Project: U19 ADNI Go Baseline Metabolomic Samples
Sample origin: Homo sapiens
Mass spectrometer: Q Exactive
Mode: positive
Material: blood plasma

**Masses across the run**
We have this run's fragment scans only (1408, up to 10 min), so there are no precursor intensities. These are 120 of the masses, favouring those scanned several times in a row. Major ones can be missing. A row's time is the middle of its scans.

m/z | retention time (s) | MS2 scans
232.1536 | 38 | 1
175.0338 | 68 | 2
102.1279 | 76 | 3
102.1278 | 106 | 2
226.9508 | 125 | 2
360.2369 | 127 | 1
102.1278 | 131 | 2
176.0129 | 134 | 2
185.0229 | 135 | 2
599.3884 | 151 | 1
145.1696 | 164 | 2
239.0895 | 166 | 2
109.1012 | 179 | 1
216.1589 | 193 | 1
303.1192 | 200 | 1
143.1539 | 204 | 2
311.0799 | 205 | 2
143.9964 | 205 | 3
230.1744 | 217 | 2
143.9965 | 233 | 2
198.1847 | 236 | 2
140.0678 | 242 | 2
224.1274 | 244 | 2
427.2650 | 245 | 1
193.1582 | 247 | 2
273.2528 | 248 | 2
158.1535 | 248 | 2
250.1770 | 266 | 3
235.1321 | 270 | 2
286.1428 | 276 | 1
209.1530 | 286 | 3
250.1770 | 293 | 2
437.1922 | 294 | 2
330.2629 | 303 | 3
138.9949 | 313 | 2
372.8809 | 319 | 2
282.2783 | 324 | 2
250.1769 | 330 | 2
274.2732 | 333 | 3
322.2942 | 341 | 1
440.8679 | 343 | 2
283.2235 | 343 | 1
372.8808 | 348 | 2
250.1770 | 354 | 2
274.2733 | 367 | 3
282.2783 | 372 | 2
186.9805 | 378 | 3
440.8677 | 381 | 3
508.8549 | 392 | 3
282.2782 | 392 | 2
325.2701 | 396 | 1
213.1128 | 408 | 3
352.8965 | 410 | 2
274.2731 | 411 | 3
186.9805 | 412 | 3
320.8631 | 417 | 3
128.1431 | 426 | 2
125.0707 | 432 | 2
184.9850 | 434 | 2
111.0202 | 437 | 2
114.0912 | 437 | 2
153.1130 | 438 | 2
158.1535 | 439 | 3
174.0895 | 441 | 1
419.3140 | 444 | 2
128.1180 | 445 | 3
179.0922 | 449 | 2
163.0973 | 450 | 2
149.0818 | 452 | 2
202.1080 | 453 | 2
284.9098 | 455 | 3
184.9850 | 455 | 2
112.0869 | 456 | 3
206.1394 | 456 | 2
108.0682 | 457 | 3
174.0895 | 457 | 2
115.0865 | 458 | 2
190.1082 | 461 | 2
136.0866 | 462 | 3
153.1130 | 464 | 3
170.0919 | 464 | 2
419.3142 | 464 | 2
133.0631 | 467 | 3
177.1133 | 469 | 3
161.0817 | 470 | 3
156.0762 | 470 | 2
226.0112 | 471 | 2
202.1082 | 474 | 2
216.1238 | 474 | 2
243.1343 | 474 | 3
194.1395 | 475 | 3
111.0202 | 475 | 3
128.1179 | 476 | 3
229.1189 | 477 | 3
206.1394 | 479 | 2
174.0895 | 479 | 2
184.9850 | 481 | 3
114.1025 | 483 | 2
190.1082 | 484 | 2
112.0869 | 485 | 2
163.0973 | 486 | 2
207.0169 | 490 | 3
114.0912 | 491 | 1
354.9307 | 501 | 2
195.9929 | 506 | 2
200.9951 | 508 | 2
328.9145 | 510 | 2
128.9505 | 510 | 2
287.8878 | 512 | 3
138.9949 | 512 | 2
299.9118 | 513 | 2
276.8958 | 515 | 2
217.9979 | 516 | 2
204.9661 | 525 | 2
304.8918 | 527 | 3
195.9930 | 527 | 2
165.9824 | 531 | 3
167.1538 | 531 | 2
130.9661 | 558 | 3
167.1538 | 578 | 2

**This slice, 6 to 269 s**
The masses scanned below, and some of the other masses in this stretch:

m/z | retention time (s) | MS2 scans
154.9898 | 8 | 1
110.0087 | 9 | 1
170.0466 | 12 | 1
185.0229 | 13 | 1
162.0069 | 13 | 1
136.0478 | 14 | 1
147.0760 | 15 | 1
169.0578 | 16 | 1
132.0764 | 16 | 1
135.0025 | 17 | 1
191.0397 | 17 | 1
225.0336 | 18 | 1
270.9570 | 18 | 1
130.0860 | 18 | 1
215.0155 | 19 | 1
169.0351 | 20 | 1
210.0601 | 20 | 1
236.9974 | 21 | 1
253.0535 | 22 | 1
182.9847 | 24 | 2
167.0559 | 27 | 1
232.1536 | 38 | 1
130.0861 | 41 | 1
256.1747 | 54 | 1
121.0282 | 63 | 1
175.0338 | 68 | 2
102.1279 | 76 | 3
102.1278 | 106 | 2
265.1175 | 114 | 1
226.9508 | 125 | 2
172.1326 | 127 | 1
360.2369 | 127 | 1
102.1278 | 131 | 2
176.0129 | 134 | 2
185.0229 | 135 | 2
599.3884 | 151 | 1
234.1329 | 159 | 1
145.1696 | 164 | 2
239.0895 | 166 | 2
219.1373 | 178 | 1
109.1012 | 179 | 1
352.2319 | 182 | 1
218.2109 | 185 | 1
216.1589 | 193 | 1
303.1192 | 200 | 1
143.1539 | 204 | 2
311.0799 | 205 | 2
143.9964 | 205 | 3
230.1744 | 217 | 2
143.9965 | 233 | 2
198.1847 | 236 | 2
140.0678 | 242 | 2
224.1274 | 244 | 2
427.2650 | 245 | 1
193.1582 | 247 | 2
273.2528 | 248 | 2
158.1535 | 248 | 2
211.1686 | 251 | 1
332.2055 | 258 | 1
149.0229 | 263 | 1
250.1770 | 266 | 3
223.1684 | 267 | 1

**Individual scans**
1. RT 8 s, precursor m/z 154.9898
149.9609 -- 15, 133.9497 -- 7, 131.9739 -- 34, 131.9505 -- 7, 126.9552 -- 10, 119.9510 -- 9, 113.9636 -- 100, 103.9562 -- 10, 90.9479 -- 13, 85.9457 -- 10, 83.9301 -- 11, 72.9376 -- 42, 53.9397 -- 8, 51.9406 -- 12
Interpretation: Likely inorganic or metal-containing ion.

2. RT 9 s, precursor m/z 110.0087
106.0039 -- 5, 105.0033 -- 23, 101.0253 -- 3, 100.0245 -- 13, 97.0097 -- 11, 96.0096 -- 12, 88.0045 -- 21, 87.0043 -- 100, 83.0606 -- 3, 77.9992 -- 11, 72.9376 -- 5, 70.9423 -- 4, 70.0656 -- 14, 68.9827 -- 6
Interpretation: Likely magnesium adduct ion: MgC3H4NO2+.

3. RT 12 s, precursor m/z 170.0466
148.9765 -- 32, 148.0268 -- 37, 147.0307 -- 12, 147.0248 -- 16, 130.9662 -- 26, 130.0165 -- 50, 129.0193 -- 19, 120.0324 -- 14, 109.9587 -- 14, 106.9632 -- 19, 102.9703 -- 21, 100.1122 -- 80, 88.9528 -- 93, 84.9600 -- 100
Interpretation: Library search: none. No confident formula.

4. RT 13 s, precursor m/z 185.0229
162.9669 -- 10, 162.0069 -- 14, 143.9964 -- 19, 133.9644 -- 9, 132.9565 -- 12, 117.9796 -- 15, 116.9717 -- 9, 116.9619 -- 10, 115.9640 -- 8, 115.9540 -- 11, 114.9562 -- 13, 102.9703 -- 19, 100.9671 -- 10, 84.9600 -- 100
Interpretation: Likely inorganic or metal-containing ion.

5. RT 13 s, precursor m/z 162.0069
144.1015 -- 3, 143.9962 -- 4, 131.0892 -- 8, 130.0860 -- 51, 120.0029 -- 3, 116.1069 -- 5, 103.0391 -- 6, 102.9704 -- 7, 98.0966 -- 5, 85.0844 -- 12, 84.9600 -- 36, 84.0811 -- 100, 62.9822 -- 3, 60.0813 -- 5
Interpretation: Likely calcium adduct ion: CaC3H8NO4+.

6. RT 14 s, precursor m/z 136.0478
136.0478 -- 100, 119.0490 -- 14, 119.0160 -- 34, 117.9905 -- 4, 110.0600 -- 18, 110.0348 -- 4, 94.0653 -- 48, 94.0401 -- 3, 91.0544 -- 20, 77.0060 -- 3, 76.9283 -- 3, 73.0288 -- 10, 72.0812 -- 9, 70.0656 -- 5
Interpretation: Ion formula C4H7N3NaO+; adduct and structure open. This ion alone may not settle the call.

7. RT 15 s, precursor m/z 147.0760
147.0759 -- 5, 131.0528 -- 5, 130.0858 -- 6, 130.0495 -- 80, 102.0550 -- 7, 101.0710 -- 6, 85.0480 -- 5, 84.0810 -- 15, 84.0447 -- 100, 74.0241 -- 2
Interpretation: Neutral formula C5H10N2O3 ([M+H]+); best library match Glutamine, SMILES NC(CCC(=N)O)C(=O)O. Isomers are not excluded.
Fragment ions: 147.0759 = C5H11N2O3+ (precursor); 130.0495 = C5H8NO3+ (loss of NH3); 102.0550 = C4H8NO2+ (loss of CH3NO); 101.0710 = C4H9N2O+ (loss of CH2O2); 84.0447 = C4H6NO+ (loss of CH5NO2)

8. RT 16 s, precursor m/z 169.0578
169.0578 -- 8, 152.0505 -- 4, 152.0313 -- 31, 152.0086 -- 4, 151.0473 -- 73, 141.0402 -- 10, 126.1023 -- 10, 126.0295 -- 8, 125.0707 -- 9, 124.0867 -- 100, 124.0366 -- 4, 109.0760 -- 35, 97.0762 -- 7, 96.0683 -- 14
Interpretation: Appears at about the same time as scan 7, and together they fit one molecule, C5H10N2O3, as [M+H]+ there and [M+Na]+ here. That would make the ion C5H10N2NaO3+.

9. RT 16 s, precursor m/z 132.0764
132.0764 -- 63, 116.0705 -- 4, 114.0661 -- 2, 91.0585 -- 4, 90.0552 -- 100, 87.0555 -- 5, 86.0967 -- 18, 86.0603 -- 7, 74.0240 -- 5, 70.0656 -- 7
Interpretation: [M+H]+ of C4H9N3O2, probably Creatine, CN(CC(=O)O)C(=N)N.
Possible structures for C4H9N3O2 [M+H]+ (probability): Creatine, CN(CC(=O)O)C(=N)N (89%); something else (11%)
Fragment ions: 132.0764 = C4H10N3O2+ (precursor); 90.0552 = C3H8NO2+ (loss of CH2N2); 87.0555 = C3H7N2O+ (loss of CH3NO); 74.0240 = C2H4NO2+ (loss of C2H6N2)

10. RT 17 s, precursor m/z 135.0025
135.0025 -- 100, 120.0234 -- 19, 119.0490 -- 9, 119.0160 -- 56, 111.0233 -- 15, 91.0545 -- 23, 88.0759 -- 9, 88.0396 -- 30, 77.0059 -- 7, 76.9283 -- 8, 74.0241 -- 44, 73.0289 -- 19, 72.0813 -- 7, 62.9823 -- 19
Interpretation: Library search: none. No confident formula.

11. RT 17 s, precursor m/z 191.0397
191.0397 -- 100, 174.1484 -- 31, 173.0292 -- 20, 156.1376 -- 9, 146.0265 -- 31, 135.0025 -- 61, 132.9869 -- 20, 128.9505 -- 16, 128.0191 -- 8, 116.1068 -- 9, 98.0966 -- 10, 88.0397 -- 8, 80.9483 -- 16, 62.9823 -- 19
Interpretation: Appears at about the same time as scan 7, and together they fit one molecule, C5H10N2O3, as [M+H]+ there and [M+2Na-H]+ here. From this scan alone: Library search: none. No confident formula. Precursor loses H2O to 173.0292.

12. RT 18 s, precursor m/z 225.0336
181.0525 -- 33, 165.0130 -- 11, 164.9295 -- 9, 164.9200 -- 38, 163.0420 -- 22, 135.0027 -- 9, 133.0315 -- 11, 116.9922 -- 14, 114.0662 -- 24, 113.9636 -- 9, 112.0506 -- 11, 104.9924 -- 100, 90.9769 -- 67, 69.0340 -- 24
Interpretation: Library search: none. No confident formula. Precursor loses C2H4O2 to 165.0130.

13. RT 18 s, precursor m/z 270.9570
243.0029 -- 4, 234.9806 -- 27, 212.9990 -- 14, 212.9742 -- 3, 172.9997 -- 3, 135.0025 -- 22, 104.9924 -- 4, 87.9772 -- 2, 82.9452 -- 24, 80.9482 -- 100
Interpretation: Likely inorganic or metal-containing ion. This scan alone may not settle the call.

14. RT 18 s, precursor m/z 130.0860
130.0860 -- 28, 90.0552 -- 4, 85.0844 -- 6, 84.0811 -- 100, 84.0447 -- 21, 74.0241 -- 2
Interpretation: Tentatively Pipecolic acid, O=C(O)C1CCCCN1 (C6H11NO2, [M+H]+). Likely class: Carboxylic acids and derivatives.
Possible structures for C6H11NO2 [M+H]+ (probability): Pipecolic acid, O=C(O)C1CCCCN1 (69%); something else (31%)
Fragment ions: 130.0860 = C6H12NO2+ (precursor); 84.0811 = C5H10N+ (loss of CH2O2); 84.0447 = C4H6NO+ (loss of C2H6O)

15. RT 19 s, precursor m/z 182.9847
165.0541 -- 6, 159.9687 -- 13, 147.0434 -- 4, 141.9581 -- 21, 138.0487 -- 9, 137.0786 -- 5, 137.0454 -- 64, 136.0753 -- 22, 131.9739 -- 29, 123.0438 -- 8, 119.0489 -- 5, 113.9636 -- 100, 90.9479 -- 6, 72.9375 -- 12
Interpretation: Likely iron adduct ion: FeC5H7N2O2+.

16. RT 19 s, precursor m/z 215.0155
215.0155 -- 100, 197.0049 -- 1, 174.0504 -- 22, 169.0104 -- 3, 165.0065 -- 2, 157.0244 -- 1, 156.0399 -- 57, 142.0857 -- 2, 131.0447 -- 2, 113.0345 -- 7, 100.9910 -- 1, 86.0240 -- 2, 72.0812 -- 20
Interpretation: Tentative composition C6H8NaO7+.

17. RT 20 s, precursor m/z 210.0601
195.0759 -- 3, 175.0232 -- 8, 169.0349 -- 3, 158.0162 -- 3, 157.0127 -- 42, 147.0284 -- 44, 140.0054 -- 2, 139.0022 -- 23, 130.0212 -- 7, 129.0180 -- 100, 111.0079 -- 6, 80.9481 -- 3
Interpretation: Citric acid, C6H8O7, [M+NH4]+, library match (level 2). SMILES O=C(O)CC(O)(CC(=O)O)C(=O)O Stereochemistry is not determined.
Fragment ions: 175.0232 = C6H7O6+ (loss of H2O + NH3); 157.0127 = C6H5O5+ (loss of 2 H2O + NH3); 147.0284 = C5H7O5+ (loss of CH5NO2); 129.0180 = C5H5O4+; 111.0079 = C5H3O3+

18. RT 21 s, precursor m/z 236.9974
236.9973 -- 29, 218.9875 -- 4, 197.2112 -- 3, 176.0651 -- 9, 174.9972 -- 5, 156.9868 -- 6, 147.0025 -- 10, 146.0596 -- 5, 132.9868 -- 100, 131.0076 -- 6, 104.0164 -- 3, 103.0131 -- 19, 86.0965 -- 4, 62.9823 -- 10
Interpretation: Elutes with scan 17, and together they fit one molecule, C6H8O7, as [M+NH4]+ there and [M+2Na-H]+ here. Without that clue: Likely inorganic or metal-containing ion. This scan alone may not settle the call.

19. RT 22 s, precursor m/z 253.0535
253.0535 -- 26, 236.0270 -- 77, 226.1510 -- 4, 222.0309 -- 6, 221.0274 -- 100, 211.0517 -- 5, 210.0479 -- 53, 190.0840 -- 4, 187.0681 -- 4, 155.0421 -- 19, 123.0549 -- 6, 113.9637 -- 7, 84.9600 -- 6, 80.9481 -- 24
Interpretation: C7H10N4NaO5+; most likely C7H10N4O5 as [M+Na]+. No structure assigned. This ion alone may not settle the call.
Fragment ions: 253.0535 = C7H10N4NaO5+ (precursor); 236.0270 = C7H7N3NaO5+ (loss of NH3); 221.0274 = C6H6N4NaO4+ (loss of CH4O); 210.0479 = C6H9N3NaO4+ (loss of HNCO); 155.0421 = C4H8N2NaO3+ (loss of C3H2N2O2); 123.0549 = C6H7N2O+

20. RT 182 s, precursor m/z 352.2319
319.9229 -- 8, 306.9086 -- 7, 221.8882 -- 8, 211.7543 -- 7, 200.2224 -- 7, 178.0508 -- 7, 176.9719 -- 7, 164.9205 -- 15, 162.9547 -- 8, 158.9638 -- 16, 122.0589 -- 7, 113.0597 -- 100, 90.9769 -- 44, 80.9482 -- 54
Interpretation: C16H34NO7+; most likely C16H30O7 as [M+NH4]+. No structure assigned. Some main peaks are unassigned, so the spectrum may be mixed.

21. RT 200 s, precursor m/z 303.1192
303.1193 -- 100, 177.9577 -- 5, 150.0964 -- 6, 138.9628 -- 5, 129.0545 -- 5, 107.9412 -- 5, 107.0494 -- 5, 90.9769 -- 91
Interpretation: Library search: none. No confident formula. By mass alone: 129.0545 C6H9O3+, 107.0494 C7H7O+.

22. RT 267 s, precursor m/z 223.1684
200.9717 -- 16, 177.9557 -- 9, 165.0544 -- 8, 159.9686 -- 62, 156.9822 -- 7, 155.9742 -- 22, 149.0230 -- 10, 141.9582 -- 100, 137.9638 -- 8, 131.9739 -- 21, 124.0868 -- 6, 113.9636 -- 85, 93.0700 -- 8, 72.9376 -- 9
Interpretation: C14H23O2+; most likely C14H22O2 as [M+H]+. No structure assigned. Some main peaks are unassigned, so the spectrum may be mixed.

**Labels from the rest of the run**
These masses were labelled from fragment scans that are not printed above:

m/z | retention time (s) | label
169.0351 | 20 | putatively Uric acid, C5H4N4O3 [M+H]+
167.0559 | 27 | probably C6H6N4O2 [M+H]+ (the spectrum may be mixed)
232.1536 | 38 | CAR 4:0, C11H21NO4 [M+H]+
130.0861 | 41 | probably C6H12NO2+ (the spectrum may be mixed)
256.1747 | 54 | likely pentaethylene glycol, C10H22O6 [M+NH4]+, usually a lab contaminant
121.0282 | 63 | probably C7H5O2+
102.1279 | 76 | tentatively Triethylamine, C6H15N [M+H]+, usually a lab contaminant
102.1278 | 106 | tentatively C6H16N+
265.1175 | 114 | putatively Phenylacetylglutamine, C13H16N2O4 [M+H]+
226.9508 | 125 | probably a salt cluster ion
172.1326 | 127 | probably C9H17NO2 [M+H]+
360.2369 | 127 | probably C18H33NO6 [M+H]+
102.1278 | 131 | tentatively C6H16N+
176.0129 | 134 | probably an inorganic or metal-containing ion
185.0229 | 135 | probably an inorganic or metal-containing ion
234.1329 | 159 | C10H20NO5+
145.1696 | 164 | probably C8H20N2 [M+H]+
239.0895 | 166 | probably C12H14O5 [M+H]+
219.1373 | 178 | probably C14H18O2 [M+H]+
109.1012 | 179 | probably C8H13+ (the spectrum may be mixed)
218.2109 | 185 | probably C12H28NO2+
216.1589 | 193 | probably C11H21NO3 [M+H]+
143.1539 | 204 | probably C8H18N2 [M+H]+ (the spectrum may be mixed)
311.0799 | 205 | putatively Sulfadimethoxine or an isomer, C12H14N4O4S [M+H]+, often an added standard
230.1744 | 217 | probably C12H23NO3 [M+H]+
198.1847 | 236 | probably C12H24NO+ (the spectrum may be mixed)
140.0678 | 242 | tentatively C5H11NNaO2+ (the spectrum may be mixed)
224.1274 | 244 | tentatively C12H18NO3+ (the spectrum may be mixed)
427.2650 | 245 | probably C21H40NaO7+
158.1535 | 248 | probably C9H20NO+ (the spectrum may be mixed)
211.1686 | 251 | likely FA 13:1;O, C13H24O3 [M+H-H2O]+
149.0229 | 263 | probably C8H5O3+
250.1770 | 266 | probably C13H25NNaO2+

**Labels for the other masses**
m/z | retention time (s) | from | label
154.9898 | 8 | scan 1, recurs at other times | probably an inorganic or metal-containing ion (perhaps background, or a peak's tail)
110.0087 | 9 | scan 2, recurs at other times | probably a magnesium adduct ion (perhaps background, or a peak's tail)
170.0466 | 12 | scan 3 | unknown
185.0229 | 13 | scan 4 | probably an inorganic or metal-containing ion
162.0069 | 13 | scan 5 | probably a calcium adduct ion
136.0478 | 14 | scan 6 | probably C4H7N3NaO+
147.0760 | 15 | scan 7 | putatively Glutamine, C5H10N2O3 [M+H]+
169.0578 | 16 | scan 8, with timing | probably [M+Na]+ of the molecule that gives 147.0760 (putatively Glutamine)
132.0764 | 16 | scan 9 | likely Creatine, C4H9N3O2 [M+H]+
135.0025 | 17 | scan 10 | unknown
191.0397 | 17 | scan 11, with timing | probably [M+2Na-H]+ of the molecule that gives 147.0760 (putatively Glutamine)
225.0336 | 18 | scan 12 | unknown
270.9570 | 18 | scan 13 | probably an inorganic or metal-containing ion
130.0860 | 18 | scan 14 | tentatively Pipecolic acid, C6H11NO2 [M+H]+
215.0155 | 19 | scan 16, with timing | probably [M+Na]+ of the molecule that gives 210.0601 (putatively Citric acid)
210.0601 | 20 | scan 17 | putatively Citric acid, C6H8O7 [M+NH4]+
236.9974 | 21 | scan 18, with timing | probably [M+2Na-H]+ of the molecule that gives 210.0601 (putatively Citric acid)
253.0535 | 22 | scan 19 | probably C7H10N4O5 [M+Na]+
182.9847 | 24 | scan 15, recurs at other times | probably an iron adduct ion (perhaps background, or a peak's tail)
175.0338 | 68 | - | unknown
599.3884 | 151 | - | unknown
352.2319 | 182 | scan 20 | probably C16H30O7 [M+NH4]+ (the spectrum may be mixed)
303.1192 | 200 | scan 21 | unknown
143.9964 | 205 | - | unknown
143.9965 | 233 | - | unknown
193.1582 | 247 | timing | probably [M+H-2H2O]+ of the molecule that gives 211.1686 (likely FA 13:1;O)
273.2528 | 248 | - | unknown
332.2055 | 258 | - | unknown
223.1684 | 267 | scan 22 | probably C14H22O2 [M+H]+ (the spectrum may be mixed)

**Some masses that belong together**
- At 15 s, 3 masses probably come from one molecule, putatively Glutamine (C5H10N2O3): 147.0760 [M+H]+, 169.0578 [M+Na]+ and 191.0397 [M+2Na-H]+.
- At 20 s, 3 masses probably come from one molecule, putatively Citric acid (C6H8O7): 210.0601 [M+NH4]+, 215.0155 [M+Na]+ and 236.9974 [M+2Na-H]+.
- At 251 s, 2 masses probably come from one molecule, likely FA 13:1;O (C13H24O3): 211.1686 [M+H-H2O]+ and 193.1582 [M+H-2H2O]+.